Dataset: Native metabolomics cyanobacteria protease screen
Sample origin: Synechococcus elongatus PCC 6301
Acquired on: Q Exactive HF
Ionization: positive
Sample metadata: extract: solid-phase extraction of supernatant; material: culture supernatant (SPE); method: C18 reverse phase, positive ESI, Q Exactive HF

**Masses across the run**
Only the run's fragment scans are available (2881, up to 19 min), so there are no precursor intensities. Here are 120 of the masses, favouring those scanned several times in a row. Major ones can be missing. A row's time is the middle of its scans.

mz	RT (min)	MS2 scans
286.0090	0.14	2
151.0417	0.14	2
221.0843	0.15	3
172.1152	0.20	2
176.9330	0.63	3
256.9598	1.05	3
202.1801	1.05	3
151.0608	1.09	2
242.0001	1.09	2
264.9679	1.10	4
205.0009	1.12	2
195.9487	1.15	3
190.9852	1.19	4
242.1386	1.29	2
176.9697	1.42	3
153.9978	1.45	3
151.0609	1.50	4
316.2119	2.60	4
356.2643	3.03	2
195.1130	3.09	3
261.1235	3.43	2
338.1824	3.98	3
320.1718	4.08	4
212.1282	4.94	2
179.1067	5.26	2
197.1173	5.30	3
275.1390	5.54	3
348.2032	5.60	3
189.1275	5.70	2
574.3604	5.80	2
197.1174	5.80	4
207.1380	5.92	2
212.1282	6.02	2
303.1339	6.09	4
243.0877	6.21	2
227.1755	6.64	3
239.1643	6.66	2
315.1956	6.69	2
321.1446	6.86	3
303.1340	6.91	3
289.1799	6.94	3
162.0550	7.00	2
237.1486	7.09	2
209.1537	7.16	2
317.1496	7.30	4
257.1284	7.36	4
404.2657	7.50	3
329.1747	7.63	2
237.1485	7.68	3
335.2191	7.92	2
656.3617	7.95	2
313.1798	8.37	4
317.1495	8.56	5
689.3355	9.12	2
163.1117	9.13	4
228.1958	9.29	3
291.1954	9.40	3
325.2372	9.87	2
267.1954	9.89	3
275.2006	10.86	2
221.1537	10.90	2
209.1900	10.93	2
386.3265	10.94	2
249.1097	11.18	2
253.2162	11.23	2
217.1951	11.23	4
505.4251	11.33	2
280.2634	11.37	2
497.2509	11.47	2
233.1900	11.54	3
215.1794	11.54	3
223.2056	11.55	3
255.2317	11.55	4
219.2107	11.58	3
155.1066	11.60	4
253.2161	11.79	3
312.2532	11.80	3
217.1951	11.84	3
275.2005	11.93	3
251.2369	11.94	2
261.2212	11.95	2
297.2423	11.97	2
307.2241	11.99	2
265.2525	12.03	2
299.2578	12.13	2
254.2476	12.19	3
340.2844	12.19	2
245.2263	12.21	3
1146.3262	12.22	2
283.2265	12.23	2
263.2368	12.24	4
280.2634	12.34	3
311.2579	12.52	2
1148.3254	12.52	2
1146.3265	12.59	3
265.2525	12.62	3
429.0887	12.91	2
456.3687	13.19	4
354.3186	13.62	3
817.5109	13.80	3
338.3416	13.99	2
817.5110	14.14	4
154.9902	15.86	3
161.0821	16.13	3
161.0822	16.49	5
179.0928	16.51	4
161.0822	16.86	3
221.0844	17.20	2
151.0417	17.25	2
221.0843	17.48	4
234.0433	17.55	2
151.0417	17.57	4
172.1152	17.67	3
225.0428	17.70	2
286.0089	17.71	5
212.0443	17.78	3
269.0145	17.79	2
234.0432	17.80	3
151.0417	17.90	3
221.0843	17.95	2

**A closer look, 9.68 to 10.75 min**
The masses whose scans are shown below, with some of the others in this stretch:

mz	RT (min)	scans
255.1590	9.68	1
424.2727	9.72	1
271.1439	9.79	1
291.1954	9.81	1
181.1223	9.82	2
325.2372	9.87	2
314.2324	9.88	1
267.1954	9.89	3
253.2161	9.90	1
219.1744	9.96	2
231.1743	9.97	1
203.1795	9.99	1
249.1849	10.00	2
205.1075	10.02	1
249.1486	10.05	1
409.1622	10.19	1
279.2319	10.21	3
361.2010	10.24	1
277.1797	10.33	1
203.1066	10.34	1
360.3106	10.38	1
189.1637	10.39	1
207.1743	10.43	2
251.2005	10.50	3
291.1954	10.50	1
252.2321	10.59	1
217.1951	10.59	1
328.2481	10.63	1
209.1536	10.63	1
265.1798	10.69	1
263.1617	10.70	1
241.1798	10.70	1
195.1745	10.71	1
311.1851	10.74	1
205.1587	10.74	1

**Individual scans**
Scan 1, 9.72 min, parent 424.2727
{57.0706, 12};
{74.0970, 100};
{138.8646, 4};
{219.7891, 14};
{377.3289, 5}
Fragments with one fitting formula: 74.0970 C4H12N+. Formula candidates: C20H42NO6S+, score 0.20.

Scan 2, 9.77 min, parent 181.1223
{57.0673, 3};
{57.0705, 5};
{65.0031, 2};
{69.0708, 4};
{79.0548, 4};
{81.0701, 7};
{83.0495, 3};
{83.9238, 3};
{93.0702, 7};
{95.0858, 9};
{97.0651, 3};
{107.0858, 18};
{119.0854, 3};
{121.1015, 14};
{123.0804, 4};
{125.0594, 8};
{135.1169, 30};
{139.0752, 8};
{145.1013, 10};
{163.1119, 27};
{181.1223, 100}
[M+H]+ of C11H16O2, probably Dihydroactinidiolide, CC1(C)CCCC2(C)OC(=O)C=C12. Class: Benzofurans.
Assigned peaks:
- 57.0705: C4H9+ (C7H8O2 lost)
- 65.0031: C4HO+ (C7H16O lost)
- 69.0708: C5H9+ (C6H8O2 lost)
- 79.0548: C6H7+ (C5H10O2 lost)
- 81.0701: C6H9+ (C5H8O2 lost)
- 83.0495: C5H7O+ (C6H10O lost)
- 93.0702: C7H9+ (C4H8O2 lost)
- 95.0858: C7H11+ (C4H6O2 lost)
- 97.0651: C6H9O+ (C5H8O lost)
- 107.0858: C8H11+ (C3H6O2 lost)
- 119.0854: C9H11+ (C2H6O2 lost)
- 121.1015: C9H13+ (C2H4O2 lost)
- 123.0804: C8H11O+ (C3H6O lost)
- 125.0594: C7H9O2+ (C4H8 lost)
- 135.1169: C10H15+ (CH2O2 lost)
- 139.0752: C8H11O2+ (C3H6 lost)
- 145.1013: C11H13+ (2 H2O lost)
- 163.1119: C11H15O+ (H2O lost)
- 181.1223: precursor
Structure candidates for C11H16O2 [M+H]+, most likely first:
- Dihydroactinidiolide, CC1(C)CCCC2(C)OC(=O)C=C12 0.83
- something else 0.17

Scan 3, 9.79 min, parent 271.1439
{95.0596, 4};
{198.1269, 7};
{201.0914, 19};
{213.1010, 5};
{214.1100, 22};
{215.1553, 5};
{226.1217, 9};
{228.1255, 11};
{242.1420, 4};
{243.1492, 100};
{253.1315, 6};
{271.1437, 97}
Likely formula C16H18N2O2 ([M+H]+, ion C16H19N2O2+).
Assigned peaks:
- 201.0914: C13H13O2+ (C3H6N2 lost)
- 214.1100: C13H14N2O+•
- 215.1553: C14H19N2+ (C2O2 lost)
- 228.1255: C14H16N2O+•
- 243.1492: C15H19N2O+ (CO lost)
- 271.1437: precursor

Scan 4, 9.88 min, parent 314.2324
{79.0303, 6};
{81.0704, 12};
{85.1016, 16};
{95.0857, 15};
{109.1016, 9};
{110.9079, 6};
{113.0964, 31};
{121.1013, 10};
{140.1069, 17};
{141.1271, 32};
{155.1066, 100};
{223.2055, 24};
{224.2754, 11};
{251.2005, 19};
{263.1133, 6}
Best ion formula, uncertain: C17H32NO4+.
Assigned peaks:
- 81.0704: C6H9+
- 85.1016: C6H13+
- 95.0857: C7H11+
- 109.1016: C8H13+
- 113.0964: C7H13O+
- 121.1013: C9H13+ (C8H19NO4 lost)
- 140.1069: C8H14NO+ (C9H18O3 lost)
- 141.1271: C9H17O+ (C8H15NO3 lost)
- 155.1066: C9H15O2+ (C8H17NO2 lost)
- 223.2055: C15H27O+ (C2H5NO3 lost)
- 251.2005: C16H27O2+ (CH5NO2 lost)

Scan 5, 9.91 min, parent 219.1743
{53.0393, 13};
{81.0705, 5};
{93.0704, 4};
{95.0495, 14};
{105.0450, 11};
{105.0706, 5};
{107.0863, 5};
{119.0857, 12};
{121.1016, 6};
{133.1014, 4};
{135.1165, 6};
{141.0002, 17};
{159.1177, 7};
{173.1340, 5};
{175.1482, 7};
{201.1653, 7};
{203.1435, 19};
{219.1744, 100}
Likely formula C15H22O ([M+H]+, ion C15H23O+).
Assigned peaks:
- 53.0393: C4H5+ (C11H18O lost)
- 81.0705: C6H9+ (C9H14O lost)
- 93.0704: C7H9+ (C8H14O lost)
- 95.0495: C6H7O+ (C9H16 lost)
- 105.0706: C8H9+ (C7H14O lost)
- 107.0863: C8H11+ (C7H12O lost)
- 119.0857: C9H11+ (C6H12O lost)
- 121.1016: C9H13+ (C6H10O lost)
- 133.1014: C10H13+ (C5H10O lost)
- 135.1165: C10H15+ (C5H8O lost)
- 159.1177: C12H15+ (C3H8O lost)
- 175.1482: C13H19+ (C2H4O lost)
- 201.1653: C15H21+ (H2O lost)
- 203.1435: C14H19O+ (CH4 lost)
- 219.1744: precursor

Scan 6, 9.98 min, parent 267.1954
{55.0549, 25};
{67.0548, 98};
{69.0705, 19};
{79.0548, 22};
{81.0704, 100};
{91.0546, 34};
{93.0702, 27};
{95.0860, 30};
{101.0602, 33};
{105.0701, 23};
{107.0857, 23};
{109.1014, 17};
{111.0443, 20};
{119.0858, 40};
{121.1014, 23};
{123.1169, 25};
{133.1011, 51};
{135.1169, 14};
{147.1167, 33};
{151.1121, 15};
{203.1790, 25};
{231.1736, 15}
Composition C16H27O3+; not identified further.
Assigned peaks:
- 55.0549: C4H7+
- 67.0548: C5H7+
- 69.0705: C5H9+ (C11H18O3 lost)
- 79.0548: C6H7+ (C10H20O3 lost)
- 81.0704: C6H9+ (C10H18O3 lost)
- 91.0546: C7H7+ (C9H20O3 lost)
- 93.0702: C7H9+ (C9H18O3 lost)
- 95.0860: C7H11+ (C9H16O3 lost)
- 101.0602: C5H9O2+ (C11H18O lost)
- 105.0701: C8H9+ (C8H18O3 lost)
- 107.0857: C8H11+ (C8H16O3 lost)
- 109.1014: C8H13+ (C8H14O3 lost)
- 111.0443: C6H7O2+ (C10H20O lost)
- 119.0858: C9H11+ (C7H16O3 lost)
- 121.1014: C9H13+ (C7H14O3 lost)
- 123.1169: C9H15+ (C7H12O3 lost)
- 133.1011: C10H13+ (C6H14O3 lost)
- 135.1169: C10H15+ (C6H12O3 lost)
- 147.1167: C11H15+ (C5H12O3 lost)
- 151.1121: C10H15O+ (C6H12O2 lost)
- 203.1790: C15H23+ (CH2O2 + H2O lost)

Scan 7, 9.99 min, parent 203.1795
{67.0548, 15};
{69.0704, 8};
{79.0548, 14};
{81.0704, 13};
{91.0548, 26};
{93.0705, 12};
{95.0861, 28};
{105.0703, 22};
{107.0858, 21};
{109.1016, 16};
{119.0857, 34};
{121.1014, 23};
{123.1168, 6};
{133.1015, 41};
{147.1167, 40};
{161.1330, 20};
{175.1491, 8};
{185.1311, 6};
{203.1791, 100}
Composition C15H23+; not identified further.
Assigned peaks:
- 67.0548: C5H7+ (C10H16 lost)
- 69.0704: C5H9+ (C10H14 lost)
- 79.0548: C6H7+ (C9H16 lost)
- 81.0704: C6H9+ (C9H14 lost)
- 91.0548: C7H7+ (C8H16 lost)
- 93.0705: C7H9+ (C8H14 lost)
- 95.0861: C7H11+ (C8H12 lost)
- 105.0703: C8H9+ (C7H14 lost)
- 107.0858: C8H11+ (C7H12 lost)
- 109.1016: C8H13+ (C7H10 lost)
- 119.0857: C9H11+ (C6H12 lost)
- 121.1014: C9H13+ (C6H10 lost)
- 123.1168: C9H15+ (C6H8 lost)
- 133.1015: C10H13+ (C5H10 lost)
- 147.1167: C11H15+ (C4H8 lost)
- 161.1330: C12H17+ (C3H6 lost)
- 175.1491: C13H19+ (C2H4 lost)
- 203.1791: precursor

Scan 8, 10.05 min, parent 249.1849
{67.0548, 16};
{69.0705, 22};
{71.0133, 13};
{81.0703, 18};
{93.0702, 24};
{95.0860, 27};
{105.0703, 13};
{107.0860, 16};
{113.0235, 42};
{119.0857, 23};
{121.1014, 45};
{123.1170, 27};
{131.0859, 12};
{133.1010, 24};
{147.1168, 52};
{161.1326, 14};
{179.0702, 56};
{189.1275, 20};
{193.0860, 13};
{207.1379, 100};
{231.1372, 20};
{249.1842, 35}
Composition C16H25O2+; not identified further.
Assigned peaks:
- 67.0548: C5H7+ (C11H18O2 lost)
- 69.0705: C5H9+ (C11H16O2 lost)
- 71.0133: C3H3O2+ (C13H22 lost)
- 81.0703: C6H9+ (C10H16O2 lost)
- 93.0702: C7H9+ (C9H16O2 lost)
- 95.0860: C7H11+ (C9H14O2 lost)
- 105.0703: C8H9+ (C8H16O2 lost)
- 107.0860: C8H11+ (C8H14O2 lost)
- 119.0857: C9H11+ (C7H14O2 lost)
- 121.1014: C9H13+ (C7H12O2 lost)
- 123.1170: C9H15+ (C7H10O2 lost)
- 131.0859: C10H11+ (C6H14O2 lost)
- 133.1010: C10H13+ (C6H12O2 lost)
- 147.1168: C11H15+ (C5H10O2 lost)
- 161.1326: C12H17+ (C4H8O2 lost)
- 189.1275: C13H17O+ (C3H8O lost)
- 207.1379: C13H19O2+ (C3H6 lost)
- 249.1842: precursor

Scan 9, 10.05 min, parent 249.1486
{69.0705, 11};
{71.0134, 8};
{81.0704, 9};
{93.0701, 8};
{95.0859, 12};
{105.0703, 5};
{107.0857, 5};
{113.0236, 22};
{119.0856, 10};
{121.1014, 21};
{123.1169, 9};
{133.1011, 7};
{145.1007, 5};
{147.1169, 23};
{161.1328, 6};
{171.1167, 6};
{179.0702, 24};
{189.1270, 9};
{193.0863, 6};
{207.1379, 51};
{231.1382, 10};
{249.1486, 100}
Composition C15H21O3+; not identified further.
Assigned peaks:
- 69.0705: C5H9+ (C10H12O3 lost)
- 71.0134: C3H3O2+ (C12H18O lost)
- 81.0704: C6H9+ (C9H12O3 lost)
- 93.0701: C7H9+ (C8H12O3 lost)
- 95.0859: C7H11+ (C8H10O3 lost)
- 105.0703: C8H9+ (C7H12O3 lost)
- 107.0857: C8H11+ (C7H10O3 lost)
- 113.0236: C5H5O3+ (C10H16 lost)
- 119.0856: C9H11+ (C6H10O3 lost)
- 121.1014: C9H13+ (C6H8O3 lost)
- 123.1169: C9H15+ (C6H6O3 lost)
- 133.1011: C10H13+ (C5H8O3 lost)
- 145.1007: C11H13+ (C4H8O3 lost)
- 147.1169: C11H15+ (C4H6O3 lost)
- 161.1328: C12H17+ (C3H4O3 lost)
- 171.1167: C13H15+ (C2H6O3 lost)
- 179.0702: C10H11O3+ (C5H10 lost)
- 189.1270: C13H17O+ (C2H4O2 lost)
- 193.0863: C11H13O3+ (C4H8 lost)
- 207.1379: C13H19O2+ (C2H2O lost)
- 231.1382: C15H19O2+ (H2O lost)
- 249.1486: precursor

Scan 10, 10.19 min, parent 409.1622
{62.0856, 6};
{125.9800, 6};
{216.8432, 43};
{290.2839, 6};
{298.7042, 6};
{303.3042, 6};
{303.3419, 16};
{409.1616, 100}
Composition C22H26NaO6+; not identified further. Another ion of the same compound would help confirm this.

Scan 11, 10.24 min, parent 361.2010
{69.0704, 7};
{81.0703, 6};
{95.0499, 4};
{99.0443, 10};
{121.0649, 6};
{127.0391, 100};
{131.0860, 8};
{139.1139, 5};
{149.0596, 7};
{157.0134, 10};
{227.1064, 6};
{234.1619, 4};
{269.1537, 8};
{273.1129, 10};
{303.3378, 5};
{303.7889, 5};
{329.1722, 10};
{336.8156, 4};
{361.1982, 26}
Composition C21H29O5+; not identified further.
Assigned peaks:
- 69.0704: C5H9+
- 81.0703: C6H9+
- 95.0499: C6H7O+
- 99.0443: C5H7O2+
- 121.0649: C8H9O+
- 127.0391: C6H7O3+
- 131.0860: C10H11+
- 149.0596: C9H9O2+
- 157.0134: C6H5O5+
- 227.1064: C15H15O2+ (C6H14O3 lost)
- 269.1537: C18H21O2+ (C3H8O3 lost)
- 273.1129: C16H17O4+ (C5H12O lost)
- 361.1982: precursor

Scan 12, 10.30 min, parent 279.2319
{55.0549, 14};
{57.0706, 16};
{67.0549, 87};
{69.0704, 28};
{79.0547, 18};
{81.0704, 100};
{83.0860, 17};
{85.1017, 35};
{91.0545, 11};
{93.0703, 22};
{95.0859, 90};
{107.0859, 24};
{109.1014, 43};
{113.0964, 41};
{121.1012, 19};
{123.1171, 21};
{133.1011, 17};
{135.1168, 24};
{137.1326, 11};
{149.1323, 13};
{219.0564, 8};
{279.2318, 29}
Composition C18H31O2+; not identified further. Class: Fatty Acyls.
Assigned peaks:
- 55.0549: C4H7+
- 57.0706: C4H9+
- 67.0549: C5H7+
- 69.0704: C5H9+
- 79.0547: C6H7+
- 81.0704: C6H9+ (C12H22O2 lost)
- 83.0860: C6H11+ (C12H20O2 lost)
- 85.1017: C6H13+ (C12H18O2 lost)
- 91.0545: C7H7+ (C11H24O2 lost)
- 93.0703: C7H9+ (C11H22O2 lost)
- 95.0859: C7H11+ (C11H20O2 lost)
- 107.0859: C8H11+ (C10H20O2 lost)
- 109.1014: C8H13+ (C10H18O2 lost)
- 113.0964: C7H13O+ (C11H18O lost)
- 121.1012: C9H13+ (C9H18O2 lost)
- 123.1171: C9H15+ (C9H16O2 lost)
- 133.1011: C10H13+ (C8H18O2 lost)
- 135.1168: C10H15+ (C8H16O2 lost)
- 137.1326: C10H17+ (C8H14O2 lost)
- 149.1323: C11H17+ (C7H14O2 lost)
- 279.2318: precursor

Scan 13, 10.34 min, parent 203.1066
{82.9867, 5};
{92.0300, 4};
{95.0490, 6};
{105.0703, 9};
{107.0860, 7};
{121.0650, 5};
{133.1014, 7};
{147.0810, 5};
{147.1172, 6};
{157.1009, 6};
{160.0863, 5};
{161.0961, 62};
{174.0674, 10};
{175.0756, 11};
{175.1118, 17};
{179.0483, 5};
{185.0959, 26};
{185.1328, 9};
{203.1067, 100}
Composition C13H15O2+; not identified further.
Assigned peaks:
- 95.0490: C6H7O+ (C7H8O lost)
- 105.0703: C8H9+ (C5H6O2 lost)
- 107.0860: C8H11+ (C5H4O2 lost)
- 121.0650: C8H9O+ (C5H6O lost)
- 133.1014: C10H13+ (C3H2O2 lost)
- 147.0810: C10H11O+ (C3H4O lost)
- 147.1172: C11H15+ (C2O2 lost)
- 157.1009: C12H13+ (CH2O2 lost)
- 161.0961: C11H13O+ (C2H2O lost)
- 174.0674: C11H10O2+•
- 175.0756: C11H11O2+ (C2H4 lost)
- 175.1118: C12H15O+ (CO lost)
- 185.0959: C13H13O+ (H2O lost)
- 203.1067: precursor

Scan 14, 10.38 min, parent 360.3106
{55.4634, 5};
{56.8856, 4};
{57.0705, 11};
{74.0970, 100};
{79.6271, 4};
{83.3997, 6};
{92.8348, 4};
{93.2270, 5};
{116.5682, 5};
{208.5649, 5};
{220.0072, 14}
Best ion formula, uncertain: C20H42NO4+.
Assigned peaks:
- 57.0705: C4H9+
- 74.0970: C4H12N+

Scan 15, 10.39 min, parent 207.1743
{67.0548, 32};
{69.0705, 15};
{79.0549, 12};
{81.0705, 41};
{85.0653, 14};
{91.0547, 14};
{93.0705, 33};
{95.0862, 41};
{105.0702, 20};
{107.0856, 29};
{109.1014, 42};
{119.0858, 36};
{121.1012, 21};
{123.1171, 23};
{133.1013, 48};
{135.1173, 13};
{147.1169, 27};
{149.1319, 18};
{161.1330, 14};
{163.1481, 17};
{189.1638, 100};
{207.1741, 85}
Composition C14H23O+; not identified further.
Assigned peaks:
- 67.0548: C5H7+ (C9H16O lost)
- 69.0705: C5H9+ (C9H14O lost)
- 79.0549: C6H7+ (C8H16O lost)
- 81.0705: C6H9+ (C8H14O lost)
- 85.0653: C5H9O+ (C9H14 lost)
- 91.0547: C7H7+ (C7H16O lost)
- 93.0705: C7H9+ (C7H14O lost)
- 95.0862: C7H11+ (C7H12O lost)
- 105.0702: C8H9+ (C6H14O lost)
- 107.0856: C8H11+ (C6H12O lost)
- 109.1014: C8H13+ (C6H10O lost)
- 119.0858: C9H11+ (C5H12O lost)
- 121.1012: C9H13+ (C5H10O lost)
- 123.1171: C9H15+ (C5H8O lost)
- 133.1013: C10H13+ (C4H10O lost)
- 135.1173: C10H15+ (C4H8O lost)
- 147.1169: C11H15+ (C3H8O lost)
- 149.1319: C11H17+ (C3H6O lost)
- 161.1330: C12H17+ (C2H6O lost)
- 163.1481: C12H19+ (C2H4O lost)
- 189.1638: C14H21+ (H2O lost)
- 207.1741: precursor

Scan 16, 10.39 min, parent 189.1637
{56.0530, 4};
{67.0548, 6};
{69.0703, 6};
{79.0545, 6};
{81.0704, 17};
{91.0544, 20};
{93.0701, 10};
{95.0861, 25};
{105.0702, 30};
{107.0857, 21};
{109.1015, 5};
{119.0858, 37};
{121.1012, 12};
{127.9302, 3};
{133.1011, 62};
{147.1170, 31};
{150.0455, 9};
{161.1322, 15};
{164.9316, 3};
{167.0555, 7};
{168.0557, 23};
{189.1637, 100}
Composition C14H21+; not identified further.
Assigned peaks:
- 67.0548: C5H7+ (C9H14 lost)
- 69.0703: C5H9+ (C9H12 lost)
- 79.0545: C6H7+ (C8H14 lost)
- 81.0704: C6H9+ (C8H12 lost)
- 91.0544: C7H7+ (C7H14 lost)
- 93.0701: C7H9+ (C7H12 lost)
- 95.0861: C7H11+ (C7H10 lost)
- 105.0702: C8H9+ (C6H12 lost)
- 107.0857: C8H11+ (C6H10 lost)
- 109.1015: C8H13+ (C6H8 lost)
- 119.0858: C9H11+ (C5H10 lost)
- 121.1012: C9H13+ (C5H8 lost)
- 133.1011: C10H13+ (C4H8 lost)
- 147.1170: C11H15+ (C3H6 lost)
- 161.1322: C12H17+ (C2H4 lost)
- 189.1637: precursor
Structure candidates for C14H22O [M+H-H2O]+, most likely first:
- C=C(C)C1CCC2(C)CCC(O)C=C2C1 0.07
- CC1(O)CCC2C=CCC3C(C21)C3(C)C (in silico) 0.03
- CC1=CC2(C=CC(C)O2)C(C(C)C)CC1 0.03
- something else 0.87

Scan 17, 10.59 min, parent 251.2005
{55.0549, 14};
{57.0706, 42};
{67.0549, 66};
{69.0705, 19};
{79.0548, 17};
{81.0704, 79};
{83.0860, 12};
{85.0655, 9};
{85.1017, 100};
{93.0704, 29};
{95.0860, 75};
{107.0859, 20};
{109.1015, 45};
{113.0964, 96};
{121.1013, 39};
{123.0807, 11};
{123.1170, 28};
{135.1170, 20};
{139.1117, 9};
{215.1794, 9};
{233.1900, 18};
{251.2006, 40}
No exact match. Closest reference: 8-hydroxy-8-(3-octyloxiran-2-yl)octanoic acid, CCCCCCCCC1OC1C(O)CCCCCCC(=O)O ([M+H-2H2O]+ 279.2319), shifted by -28.0313 (-C2H4). (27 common, 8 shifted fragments) Ion formula C16H27O2+. The scaffold is a hypothesis.
Assigned peaks:
- 55.0549: C4H7+ (C12H20O2 lost)
- 57.0706: C4H9+ (C12H18O2 lost)
- 67.0549: C5H7+ (C11H20O2 lost)
- 69.0705: C5H9+ (C11H18O2 lost)
- 79.0548: C6H7+ (C10H20O2 lost)
- 81.0704: C6H9+ (C10H18O2 lost)
- 83.0860: C6H11+ (C10H16O2 lost)
- 85.0655: C5H9O+ (C11H18O lost)
- 85.1017: C6H13+ (C10H14O2 lost)
- 93.0704: C7H9+ (C9H18O2 lost)
- 95.0860: C7H11+ (C9H16O2 lost)
- 107.0859: C8H11+ (C8H16O2 lost)
- 109.1015: C8H13+ (C8H14O2 lost)
- 113.0964: C7H13O+ (C9H14O lost)
- 121.1013: C9H13+ (C7H14O2 lost)
- 123.0807: C8H11O+ (C8H16O lost)
- 123.1170: C9H15+ (C7H12O2 lost)
- 135.1170: C10H15+ (C6H12O2 lost)
- 215.1794: C16H23+ (2 H2O lost)
- 233.1900: C16H25O+ (H2O lost)
- 251.2006: precursor

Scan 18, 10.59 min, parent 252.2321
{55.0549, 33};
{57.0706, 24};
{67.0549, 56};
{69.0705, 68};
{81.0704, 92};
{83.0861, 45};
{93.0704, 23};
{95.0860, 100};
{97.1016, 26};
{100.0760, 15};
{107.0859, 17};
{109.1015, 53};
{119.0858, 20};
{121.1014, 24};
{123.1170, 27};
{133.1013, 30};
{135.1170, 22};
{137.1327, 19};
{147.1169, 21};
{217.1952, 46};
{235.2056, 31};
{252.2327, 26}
Tentatively the lipid FA 16:2 amide (C16H29NO, [M+H]+).
Assigned peaks:
- 55.0549: C4H7+ (C12H23NO lost)
- 57.0706: C4H9+ (C12H21NO lost)
- 67.0549: C5H7+ (C11H23NO lost)
- 69.0705: C5H9+ (C11H21NO lost)
- 81.0704: C6H9+ (C10H21NO lost)
- 83.0861: C6H11+ (C10H19NO lost)
- 93.0704: C7H9+ (C9H21NO lost)
- 95.0860: C7H11+ (C9H19NO lost)
- 97.1016: C7H13+ (C9H17NO lost)
- 100.0760: C5H10NO+ (C11H20 lost)
- 107.0859: C8H11+ (C8H19NO lost)
- 109.1015: C8H13+ (C8H17NO lost)
- 119.0858: C9H11+
- 121.1014: C9H13+ (C7H17NO lost)
- 123.1170: C9H15+ (C7H15NO lost)
- 133.1013: C10H13+
- 135.1170: C10H15+ (C6H15NO lost)
- 137.1327: C10H17+ (C6H13NO lost)
- 217.1952: C16H25+ (H2O + NH3 lost)
- 235.2056: C16H27O+ (NH3 lost)
- 252.2327: precursor

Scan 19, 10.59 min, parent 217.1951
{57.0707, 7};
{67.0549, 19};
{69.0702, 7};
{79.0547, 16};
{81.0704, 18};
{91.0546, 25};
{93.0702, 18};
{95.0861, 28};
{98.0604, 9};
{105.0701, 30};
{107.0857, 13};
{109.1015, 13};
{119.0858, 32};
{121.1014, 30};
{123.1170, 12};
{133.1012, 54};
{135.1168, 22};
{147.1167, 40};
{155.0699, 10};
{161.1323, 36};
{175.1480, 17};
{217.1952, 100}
Composition C16H25+; not identified further.
Assigned peaks:
- 57.0707: C4H9+ (C12H16 lost)
- 67.0549: C5H7+ (C11H18 lost)
- 69.0702: C5H9+ (C11H16 lost)
- 79.0547: C6H7+ (C10H18 lost)
- 81.0704: C6H9+ (C10H16 lost)
- 91.0546: C7H7+ (C9H18 lost)
- 93.0702: C7H9+ (C9H16 lost)
- 95.0861: C7H11+ (C9H14 lost)
- 105.0701: C8H9+ (C8H16 lost)
- 107.0857: C8H11+ (C8H14 lost)
- 109.1015: C8H13+ (C8H12 lost)
- 119.0858: C9H11+ (C7H14 lost)
- 121.1014: C9H13+ (C7H12 lost)
- 123.1170: C9H15+ (C7H10 lost)
- 133.1012: C10H13+ (C6H12 lost)
- 135.1168: C10H15+ (C6H10 lost)
- 147.1167: C11H15+ (C5H10 lost)
- 161.1323: C12H17+ (C4H8 lost)
- 175.1480: C13H19+ (C3H6 lost)
- 217.1952: precursor

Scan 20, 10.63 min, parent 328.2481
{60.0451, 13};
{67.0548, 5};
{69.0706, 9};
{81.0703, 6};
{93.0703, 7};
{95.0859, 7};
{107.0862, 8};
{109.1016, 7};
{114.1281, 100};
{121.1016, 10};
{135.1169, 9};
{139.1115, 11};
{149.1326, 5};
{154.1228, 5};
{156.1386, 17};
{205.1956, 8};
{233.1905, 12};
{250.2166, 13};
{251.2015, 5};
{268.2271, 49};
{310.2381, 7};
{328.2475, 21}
Level 3: related to the [M+CH3CN+H]+ ion of 8-hydroxy-8-(3-octyloxiran-2-yl)octanoic acid, CCCCCCCCC1OC1C(O)CCCCCCC(=O)O, with -C2H4 (-28.0313 Da). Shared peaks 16, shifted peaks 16. So [M+CH3CN+H]+ of C16H30O4. The formula is firmer than the structure.
Assigned peaks:
- 60.0451: C2H6NO+
- 67.0548: C5H7+
- 69.0706: C5H9+
- 81.0703: C6H9+
- 93.0703: C7H9+
- 95.0859: C7H11+
- 107.0862: C8H11+
- 109.1016: C8H13+
- 114.1281: C7H16N+
- 121.1016: C9H13+
- 135.1169: C10H15+ (C8H19NO4 lost)
- 139.1115: C9H15O+ (C9H19NO3 lost)
- 149.1326: C11H17+ (C7H17NO4 lost)
- 154.1228: C9H16NO+ (C9H18O3 lost)
- 156.1386: C9H18NO+ (C9H16O3 lost)
- 205.1956: C15H25+ (C3H9NO4 lost)
- 233.1905: C16H25O+
- 250.2166: C16H28NO+ (C2H6O3 lost)
- 251.2015: C16H27O2+ (C2H7NO2 lost)
- 268.2271: C16H30NO2+ (C2H4O2 lost)
- 310.2381: C18H32NO3+ (H2O lost)
- 328.2475: precursor

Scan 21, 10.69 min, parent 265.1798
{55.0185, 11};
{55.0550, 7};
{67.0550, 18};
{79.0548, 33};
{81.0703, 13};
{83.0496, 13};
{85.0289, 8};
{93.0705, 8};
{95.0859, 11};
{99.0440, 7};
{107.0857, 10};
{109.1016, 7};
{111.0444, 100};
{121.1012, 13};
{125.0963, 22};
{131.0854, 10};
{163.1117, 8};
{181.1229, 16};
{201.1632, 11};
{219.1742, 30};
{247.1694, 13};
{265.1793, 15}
Composition C16H25O3+; not identified further.
Assigned peaks:
- 55.0185: C3H3O+
- 55.0550: C4H7+
- 67.0550: C5H7+ (C11H18O3 lost)
- 79.0548: C6H7+ (C10H18O3 lost)
- 81.0703: C6H9+ (C10H16O3 lost)
- 83.0496: C5H7O+ (C11H18O2 lost)
- 85.0289: C4H5O2+ (C12H20O lost)
- 93.0705: C7H9+ (C9H16O3 lost)
- 95.0859: C7H11+ (C9H14O3 lost)
- 99.0440: C5H7O2+ (C11H18O lost)
- 107.0857: C8H11+ (C8H14O3 lost)
- 109.1016: C8H13+ (C8H12O3 lost)
- 111.0444: C6H7O2+ (C10H18O lost)
- 121.1012: C9H13+ (C7H12O3 lost)
- 125.0963: C8H13O+ (C8H12O2 lost)
- 131.0854: C10H11+ (C6H14O3 lost)
- 163.1117: C11H15O+ (C5H10O2 lost)
- 181.1229: C11H17O2+ (C5H8O lost)
- 219.1742: C15H23O+ (CH2O2 lost)
- 247.1694: C16H23O2+ (H2O lost)
- 265.1793: precursor

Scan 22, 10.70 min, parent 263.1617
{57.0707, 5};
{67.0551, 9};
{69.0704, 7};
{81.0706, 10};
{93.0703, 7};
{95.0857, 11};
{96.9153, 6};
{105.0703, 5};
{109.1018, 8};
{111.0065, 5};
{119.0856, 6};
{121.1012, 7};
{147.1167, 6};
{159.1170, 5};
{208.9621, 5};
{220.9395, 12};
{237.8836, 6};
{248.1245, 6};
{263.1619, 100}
Likely formula C14H24O3 ([M+Na]+, ion C14H24NaO3+). Class: Organooxygen compounds. Another ion of the same compound would help confirm this.
Assigned peaks:
- 57.0707: C4H9+
- 67.0551: C5H7+ (C9H17NaO3 lost)
- 69.0704: C5H9+ (C9H15NaO3 lost)
- 81.0706: C6H9+ (C8H15NaO3 lost)
- 93.0703: C7H9+ (C7H15NaO3 lost)
- 95.0857: C7H11+ (C7H13NaO3 lost)
- 105.0703: C8H9+
- 109.1018: C8H13+ (C6H11NaO3 lost)
- 111.0065: C3H4NaO3+ (C11H20 lost)
- 119.0856: C9H11+
- 121.1012: C9H13+ (C5H11NaO3 lost)
- 147.1167: C11H15+
- 159.1170: C12H15+
- 263.1619: precursor

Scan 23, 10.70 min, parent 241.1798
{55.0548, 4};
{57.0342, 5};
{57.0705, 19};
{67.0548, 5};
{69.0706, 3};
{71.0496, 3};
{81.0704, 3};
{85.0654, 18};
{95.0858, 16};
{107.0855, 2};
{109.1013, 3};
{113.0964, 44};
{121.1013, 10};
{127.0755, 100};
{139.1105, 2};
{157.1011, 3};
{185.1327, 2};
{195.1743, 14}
Elutes with scan 22, and the two masses fit one molecule, C14H24O3, as [M+Na]+ there and [M+H]+ here. So this ion is probably C14H25O3+.
Assigned peaks:
- 57.0342: C3H5O+ (C11H20O2 lost)
- 57.0705: C4H9+ (C10H16O3 lost)
- 67.0548: C5H7+ (C9H18O3 lost)
- 85.0654: C5H9O+ (C9H16O2 lost)
- 95.0858: C7H11+ (C7H14O3 lost)
- 113.0964: C7H13O+ (C7H12O2 lost)
- 121.1013: C9H13+ (C5H12O3 lost)
- 127.0755: C7H11O2+ (C7H14O lost)
- 195.1743: C13H23O+ (CH2O2 lost)

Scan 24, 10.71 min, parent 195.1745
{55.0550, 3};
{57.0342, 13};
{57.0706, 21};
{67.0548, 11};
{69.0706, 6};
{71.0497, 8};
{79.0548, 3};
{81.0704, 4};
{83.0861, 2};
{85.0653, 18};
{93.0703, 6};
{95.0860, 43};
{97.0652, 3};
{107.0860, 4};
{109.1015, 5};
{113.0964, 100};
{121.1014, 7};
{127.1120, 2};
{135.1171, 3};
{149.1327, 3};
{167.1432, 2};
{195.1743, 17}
Composition C13H23O+; not identified further.
Assigned peaks:
- 57.0342: C3H5O+ (C10H18 lost)
- 57.0706: C4H9+ (C9H14O lost)
- 67.0548: C5H7+ (C8H16O lost)
- 69.0706: C5H9+ (C8H14O lost)
- 71.0497: C4H7O+ (C9H16 lost)
- 85.0653: C5H9O+ (C8H14 lost)
- 93.0703: C7H9+ (C6H14O lost)
- 95.0860: C7H11+ (C6H12O lost)
- 107.0860: C8H11+ (C5H12O lost)
- 109.1015: C8H13+ (C5H10O lost)
- 113.0964: C7H13O+ (C6H10 lost)
- 121.1014: C9H13+ (C4H10O lost)
- 195.1743: precursor

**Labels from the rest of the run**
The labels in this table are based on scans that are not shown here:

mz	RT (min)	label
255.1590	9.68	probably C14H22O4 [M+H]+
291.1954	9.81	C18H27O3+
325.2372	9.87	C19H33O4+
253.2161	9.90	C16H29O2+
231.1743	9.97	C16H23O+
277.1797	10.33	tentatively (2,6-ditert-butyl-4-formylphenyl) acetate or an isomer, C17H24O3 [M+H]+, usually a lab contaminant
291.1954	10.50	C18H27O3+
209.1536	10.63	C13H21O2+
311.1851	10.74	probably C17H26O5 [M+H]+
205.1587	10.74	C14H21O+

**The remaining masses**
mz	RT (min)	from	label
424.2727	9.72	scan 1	unknown
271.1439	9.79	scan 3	probably C16H18N2O2 [M+H]+
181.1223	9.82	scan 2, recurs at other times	likely Dihydroactinidiolide, C11H16O2 [M+H]+ (perhaps background, or a peak's tail)
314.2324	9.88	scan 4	tentatively C17H32NO4+
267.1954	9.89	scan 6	C16H27O3+
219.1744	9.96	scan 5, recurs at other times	probably C15H22O [M+H]+ (perhaps background, or a peak's tail)
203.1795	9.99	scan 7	C15H23+
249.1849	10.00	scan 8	C16H25O2+
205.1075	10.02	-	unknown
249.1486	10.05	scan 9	C15H21O3+
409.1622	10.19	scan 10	probably C22H26NaO6+
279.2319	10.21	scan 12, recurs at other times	C18H31O2+ (perhaps background, or a peak's tail)
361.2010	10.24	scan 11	C21H29O5+
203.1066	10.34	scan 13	C13H15O2+
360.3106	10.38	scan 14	tentatively C20H42NO4+
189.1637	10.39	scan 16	C14H21+
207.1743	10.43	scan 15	C14H23O+
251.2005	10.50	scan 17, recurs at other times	C16H27O2+ (perhaps background, or a peak's tail)
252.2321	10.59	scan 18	tentatively FA 16:2 amide, C16H29NO [M+H]+
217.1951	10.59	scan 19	C16H25+
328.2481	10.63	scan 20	probably C16H30O4 [M+CH3CN+H]+
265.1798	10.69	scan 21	C16H25O3+
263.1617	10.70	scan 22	probably C14H24O3 [M+Na]+
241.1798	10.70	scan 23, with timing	probably [M+H]+ of the molecule that gives 263.1617 (C14H24O3)
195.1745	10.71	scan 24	C13H23O+

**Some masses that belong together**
- At 10.70 min, 2 masses probably come from one molecule, C14H24O3: 263.1617 [M+Na]+ and 241.1798 [M+H]+.